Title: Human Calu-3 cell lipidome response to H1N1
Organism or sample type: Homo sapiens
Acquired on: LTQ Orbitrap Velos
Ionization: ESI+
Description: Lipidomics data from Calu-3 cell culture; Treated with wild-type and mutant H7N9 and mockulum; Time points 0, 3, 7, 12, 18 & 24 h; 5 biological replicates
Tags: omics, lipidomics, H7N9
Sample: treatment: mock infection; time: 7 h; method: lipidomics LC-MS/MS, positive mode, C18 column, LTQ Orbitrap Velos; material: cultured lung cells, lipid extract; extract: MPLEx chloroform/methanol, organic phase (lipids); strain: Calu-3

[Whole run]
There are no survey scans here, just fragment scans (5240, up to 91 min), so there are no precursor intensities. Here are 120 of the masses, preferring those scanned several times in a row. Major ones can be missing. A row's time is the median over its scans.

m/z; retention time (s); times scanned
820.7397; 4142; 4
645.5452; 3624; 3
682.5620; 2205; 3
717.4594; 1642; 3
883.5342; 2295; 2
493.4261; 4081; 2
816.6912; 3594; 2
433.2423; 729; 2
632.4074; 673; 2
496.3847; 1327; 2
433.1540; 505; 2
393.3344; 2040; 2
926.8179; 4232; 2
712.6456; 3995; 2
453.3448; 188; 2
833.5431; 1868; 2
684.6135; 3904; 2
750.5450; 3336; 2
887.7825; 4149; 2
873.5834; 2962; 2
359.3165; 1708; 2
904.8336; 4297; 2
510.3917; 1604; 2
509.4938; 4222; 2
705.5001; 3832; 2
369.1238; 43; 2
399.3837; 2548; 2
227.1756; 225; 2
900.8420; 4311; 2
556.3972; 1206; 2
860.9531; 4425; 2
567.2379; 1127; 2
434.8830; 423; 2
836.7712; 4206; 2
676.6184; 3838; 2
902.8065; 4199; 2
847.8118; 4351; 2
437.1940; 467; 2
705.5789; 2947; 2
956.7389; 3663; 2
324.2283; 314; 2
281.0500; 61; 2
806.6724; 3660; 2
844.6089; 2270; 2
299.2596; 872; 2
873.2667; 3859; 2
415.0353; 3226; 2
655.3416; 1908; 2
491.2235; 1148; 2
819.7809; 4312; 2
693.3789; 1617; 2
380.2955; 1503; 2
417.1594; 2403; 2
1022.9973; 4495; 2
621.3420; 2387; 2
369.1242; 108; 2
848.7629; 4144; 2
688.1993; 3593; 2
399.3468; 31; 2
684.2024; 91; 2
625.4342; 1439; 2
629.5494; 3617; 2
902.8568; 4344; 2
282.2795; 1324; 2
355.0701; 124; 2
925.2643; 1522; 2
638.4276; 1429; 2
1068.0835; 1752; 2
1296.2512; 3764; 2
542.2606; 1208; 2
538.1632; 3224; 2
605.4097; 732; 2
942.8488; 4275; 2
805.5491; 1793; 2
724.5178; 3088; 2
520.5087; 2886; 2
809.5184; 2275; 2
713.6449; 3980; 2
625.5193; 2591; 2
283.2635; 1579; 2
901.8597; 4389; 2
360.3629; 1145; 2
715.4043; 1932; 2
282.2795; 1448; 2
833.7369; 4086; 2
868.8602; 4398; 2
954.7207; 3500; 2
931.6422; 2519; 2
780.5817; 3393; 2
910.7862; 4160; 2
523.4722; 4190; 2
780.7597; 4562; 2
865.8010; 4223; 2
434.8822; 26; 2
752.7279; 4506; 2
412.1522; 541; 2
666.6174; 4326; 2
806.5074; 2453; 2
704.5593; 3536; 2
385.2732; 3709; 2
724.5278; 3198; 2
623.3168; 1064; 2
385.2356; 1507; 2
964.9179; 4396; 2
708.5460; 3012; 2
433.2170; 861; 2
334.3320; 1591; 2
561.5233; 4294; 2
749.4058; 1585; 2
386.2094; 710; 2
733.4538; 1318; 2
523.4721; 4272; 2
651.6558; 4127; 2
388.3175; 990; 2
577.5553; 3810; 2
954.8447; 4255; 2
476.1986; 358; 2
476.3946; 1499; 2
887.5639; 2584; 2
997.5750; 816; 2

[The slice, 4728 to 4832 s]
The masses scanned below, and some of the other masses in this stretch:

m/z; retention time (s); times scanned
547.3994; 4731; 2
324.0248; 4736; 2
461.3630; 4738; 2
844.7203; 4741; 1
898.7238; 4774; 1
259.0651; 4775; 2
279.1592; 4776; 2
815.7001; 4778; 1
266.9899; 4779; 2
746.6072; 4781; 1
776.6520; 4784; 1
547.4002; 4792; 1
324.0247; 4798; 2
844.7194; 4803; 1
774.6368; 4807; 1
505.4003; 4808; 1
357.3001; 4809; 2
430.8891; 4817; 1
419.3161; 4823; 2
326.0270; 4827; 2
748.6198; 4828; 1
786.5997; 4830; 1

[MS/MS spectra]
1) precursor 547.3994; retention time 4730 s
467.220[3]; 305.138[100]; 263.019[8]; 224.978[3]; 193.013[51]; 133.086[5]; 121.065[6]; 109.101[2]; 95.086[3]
C33H55O6+; most likely C33H54O6 as [M+H]+. No structure assigned. Likely class: Benzene and substituted derivatives.
Possible structures for C33H54O6 [M+H]+ (probability): Tris(2-ethylhexyl)trimellitate, CCCCC(CC)COC(=O)c1ccc(C(=O)OCC(CC)CCCC)c(C(=O)OCC(CC)CCCC)c1: 0.25; trioctyl benzene-1,2,4-tricarboxylate, CCCCCCCCOC(=O)c1ccc(C(=O)OCCCCCCCC)c(C(=O)OCCCCCCCC)c1: 0.19; tris(6-methylheptyl) benzene-1,2,4-tricarboxylate, CC(C)CCCCCOC(=O)c1ccc(C(=O)OCCCCCC(C)C)c(C(=O)OCCCCCC(C)C)c1: 0.05; none of these: 0.51
Peaks: 121.065 C8H9O+; 193.013 C9H5O5+; 305.138 C17H21O5+

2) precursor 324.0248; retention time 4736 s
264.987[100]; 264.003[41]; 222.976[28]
Candidate ion formulas, none certain: C8H16KNO8P+ 0.46. Precursor loses C2H4O2 to 264.003.

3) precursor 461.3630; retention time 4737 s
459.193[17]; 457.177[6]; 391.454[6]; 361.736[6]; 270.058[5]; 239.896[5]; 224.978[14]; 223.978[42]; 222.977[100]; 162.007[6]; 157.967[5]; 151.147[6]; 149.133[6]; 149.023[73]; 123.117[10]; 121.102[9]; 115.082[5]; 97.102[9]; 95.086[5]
Best ion formula, uncertain: C29H49O4+. This scan alone may not settle the call.

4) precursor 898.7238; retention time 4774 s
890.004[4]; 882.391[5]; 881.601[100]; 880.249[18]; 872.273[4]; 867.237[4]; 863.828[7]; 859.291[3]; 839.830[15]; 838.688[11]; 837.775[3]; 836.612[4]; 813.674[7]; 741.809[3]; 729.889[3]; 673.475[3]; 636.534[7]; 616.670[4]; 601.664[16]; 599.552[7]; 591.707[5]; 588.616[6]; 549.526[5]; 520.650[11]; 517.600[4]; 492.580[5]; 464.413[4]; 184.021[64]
Best ion formula, uncertain: C52H101NO8P+. This scan alone may not settle the call.

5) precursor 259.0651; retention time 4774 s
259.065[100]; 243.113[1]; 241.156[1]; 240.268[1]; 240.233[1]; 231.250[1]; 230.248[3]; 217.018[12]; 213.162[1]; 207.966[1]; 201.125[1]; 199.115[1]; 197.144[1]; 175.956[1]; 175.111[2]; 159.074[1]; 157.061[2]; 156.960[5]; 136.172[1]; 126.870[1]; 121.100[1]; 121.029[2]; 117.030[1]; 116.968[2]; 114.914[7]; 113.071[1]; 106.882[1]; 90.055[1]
Precursor loses C3H6 to 217.018.

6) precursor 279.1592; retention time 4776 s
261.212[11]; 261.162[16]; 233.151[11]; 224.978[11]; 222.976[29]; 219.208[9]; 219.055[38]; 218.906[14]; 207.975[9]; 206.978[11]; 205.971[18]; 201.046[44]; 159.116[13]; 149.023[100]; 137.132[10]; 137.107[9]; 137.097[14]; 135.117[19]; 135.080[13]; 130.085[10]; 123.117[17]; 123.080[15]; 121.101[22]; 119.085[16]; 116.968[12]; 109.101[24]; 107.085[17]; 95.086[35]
C16H23O4+; most likely C16H22O4 as [M+H]+. No structure assigned. Likely class: Benzene and substituted derivatives.
Peaks: 95.086 C7H11+; 107.085 C8H11+; 109.101 C8H13+; 119.085 C9H11+; 121.101 C9H13+; 123.080 C8H11O+; 123.117 C9H15+; 135.080 C9H11O+; 135.117 C10H15+; 137.097 C9H13O+; 137.132 C10H17+; 149.023 C8H5O3+; 159.116 C12H15+

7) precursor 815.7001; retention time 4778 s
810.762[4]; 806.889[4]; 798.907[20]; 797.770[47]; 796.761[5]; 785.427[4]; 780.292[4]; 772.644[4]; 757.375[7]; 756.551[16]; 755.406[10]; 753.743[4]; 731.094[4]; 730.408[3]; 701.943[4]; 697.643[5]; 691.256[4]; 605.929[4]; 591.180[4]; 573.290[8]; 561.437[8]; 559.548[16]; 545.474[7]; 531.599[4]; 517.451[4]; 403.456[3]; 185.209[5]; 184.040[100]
Best ion formula, uncertain: C47H96N2O6P+.

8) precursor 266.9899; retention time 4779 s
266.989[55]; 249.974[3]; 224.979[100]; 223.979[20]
Likely inorganic or metal-containing ion.

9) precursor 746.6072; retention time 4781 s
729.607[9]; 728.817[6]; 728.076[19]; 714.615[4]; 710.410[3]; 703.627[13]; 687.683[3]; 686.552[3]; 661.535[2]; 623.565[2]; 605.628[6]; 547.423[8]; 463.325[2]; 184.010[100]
Best ion formula, uncertain: C42H85NO7P+. This scan alone may not settle the call.

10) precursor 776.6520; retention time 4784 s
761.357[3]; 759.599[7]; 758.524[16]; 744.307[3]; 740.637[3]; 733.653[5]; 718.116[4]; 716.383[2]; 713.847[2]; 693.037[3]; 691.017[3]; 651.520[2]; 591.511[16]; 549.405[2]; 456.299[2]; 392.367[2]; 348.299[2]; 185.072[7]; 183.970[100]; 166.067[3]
Best ion formula, uncertain: C44H91NO7P+. This scan alone may not settle the call.

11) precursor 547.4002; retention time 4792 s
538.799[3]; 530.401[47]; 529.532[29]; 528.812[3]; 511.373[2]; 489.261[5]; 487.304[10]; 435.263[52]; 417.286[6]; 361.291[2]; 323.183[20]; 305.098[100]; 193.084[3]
The ion is C33H55O6+. This scan alone may not settle the call. Much of the strong signal is not assigned to this ion.

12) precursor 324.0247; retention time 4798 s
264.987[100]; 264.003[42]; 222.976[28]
Likely inorganic or metal-containing ion. This scan alone may not settle the call.

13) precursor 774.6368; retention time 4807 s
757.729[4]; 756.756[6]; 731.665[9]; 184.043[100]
Best ion formula, uncertain: C44H89NO7P+. This scan alone may not settle the call.

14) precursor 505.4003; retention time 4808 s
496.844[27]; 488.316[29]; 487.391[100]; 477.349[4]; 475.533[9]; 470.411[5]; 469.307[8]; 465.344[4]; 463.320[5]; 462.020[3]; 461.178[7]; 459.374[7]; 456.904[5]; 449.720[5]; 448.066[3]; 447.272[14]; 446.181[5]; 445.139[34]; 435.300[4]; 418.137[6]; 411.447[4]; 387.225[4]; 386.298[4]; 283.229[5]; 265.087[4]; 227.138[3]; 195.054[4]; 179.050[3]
Best ion formula, uncertain: C30H53N2O4+.

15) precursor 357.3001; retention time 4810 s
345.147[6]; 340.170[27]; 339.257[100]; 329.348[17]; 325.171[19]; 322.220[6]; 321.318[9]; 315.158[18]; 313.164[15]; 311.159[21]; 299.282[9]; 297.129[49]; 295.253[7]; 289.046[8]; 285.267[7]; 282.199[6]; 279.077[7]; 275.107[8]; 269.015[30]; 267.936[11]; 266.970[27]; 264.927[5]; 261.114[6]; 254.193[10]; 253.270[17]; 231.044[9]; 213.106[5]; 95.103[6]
The ion is C21H41O4+. This scan alone may not settle the call.

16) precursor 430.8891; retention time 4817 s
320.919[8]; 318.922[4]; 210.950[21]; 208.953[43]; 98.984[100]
Likely inorganic or metal-containing ion.

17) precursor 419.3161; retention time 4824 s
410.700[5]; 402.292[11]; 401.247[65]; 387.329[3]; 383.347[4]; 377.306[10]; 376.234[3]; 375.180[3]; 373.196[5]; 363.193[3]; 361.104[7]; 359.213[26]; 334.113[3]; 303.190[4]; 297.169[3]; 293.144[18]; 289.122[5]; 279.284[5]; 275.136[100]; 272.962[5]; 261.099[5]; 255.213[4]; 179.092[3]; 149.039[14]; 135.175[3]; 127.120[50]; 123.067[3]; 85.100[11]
Precursor loses C2H2O to 377.306. Fragments with one fitting formula: 85.100 C6H13+.

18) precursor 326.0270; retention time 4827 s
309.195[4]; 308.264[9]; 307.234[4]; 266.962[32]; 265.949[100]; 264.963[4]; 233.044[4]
Likely inorganic or metal-containing ion.

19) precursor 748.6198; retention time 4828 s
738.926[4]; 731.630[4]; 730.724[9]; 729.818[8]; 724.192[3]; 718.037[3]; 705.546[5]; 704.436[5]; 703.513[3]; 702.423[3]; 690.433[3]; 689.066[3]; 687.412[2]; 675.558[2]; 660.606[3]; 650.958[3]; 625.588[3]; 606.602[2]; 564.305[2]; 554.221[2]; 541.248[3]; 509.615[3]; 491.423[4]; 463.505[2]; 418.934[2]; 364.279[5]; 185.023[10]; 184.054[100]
Best ion formula, uncertain: C42H87NO7P+.

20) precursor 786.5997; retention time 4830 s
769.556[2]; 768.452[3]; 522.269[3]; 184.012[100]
Best ion formula, uncertain: C44H85NO8P+.

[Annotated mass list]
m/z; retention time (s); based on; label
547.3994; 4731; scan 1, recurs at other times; probably C33H54O6 [M+H]+ (perhaps background, or a peak's tail)
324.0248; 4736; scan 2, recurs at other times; no label (perhaps background, or a peak's tail)
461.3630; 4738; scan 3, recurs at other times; tentatively C29H49O4+ (perhaps background, or a peak's tail)
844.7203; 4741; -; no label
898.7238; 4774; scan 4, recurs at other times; tentatively C52H101NO8P+ (perhaps background, or a peak's tail)
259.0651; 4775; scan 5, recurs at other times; no label (perhaps background, or a peak's tail)
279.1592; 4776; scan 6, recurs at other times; probably C16H22O4 [M+H]+ (perhaps background, or a peak's tail)
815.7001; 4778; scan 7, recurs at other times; tentatively C47H96N2O6P+ (perhaps background, or a peak's tail)
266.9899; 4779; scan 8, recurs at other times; probably an inorganic or metal-containing ion (perhaps background, or a peak's tail)
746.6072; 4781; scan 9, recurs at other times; tentatively C42H85NO7P+ (perhaps background, or a peak's tail)
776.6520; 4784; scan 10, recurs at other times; tentatively C44H91NO7P+ (perhaps background, or a peak's tail)
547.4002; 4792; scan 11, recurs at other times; probably C33H55O6+ (the spectrum may be mixed) (perhaps background, or a peak's tail)
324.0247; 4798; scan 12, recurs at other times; probably an inorganic or metal-containing ion (perhaps background, or a peak's tail)
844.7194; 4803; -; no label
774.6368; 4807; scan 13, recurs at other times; tentatively C44H89NO7P+ (perhaps background, or a peak's tail)
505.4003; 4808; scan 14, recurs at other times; tentatively C30H53N2O4+ (perhaps background, or a peak's tail)
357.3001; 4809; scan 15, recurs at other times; probably C21H41O4+ (perhaps background, or a peak's tail)
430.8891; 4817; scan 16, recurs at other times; probably an inorganic or metal-containing ion (perhaps background, or a peak's tail)
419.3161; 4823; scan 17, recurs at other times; no label (perhaps background, or a peak's tail)
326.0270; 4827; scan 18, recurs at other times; probably an inorganic or metal-containing ion (perhaps background, or a peak's tail)
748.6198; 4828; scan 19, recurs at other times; tentatively C42H87NO7P+ (perhaps background, or a peak's tail)
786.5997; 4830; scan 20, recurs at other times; tentatively C44H85NO8P+ (perhaps background, or a peak's tail)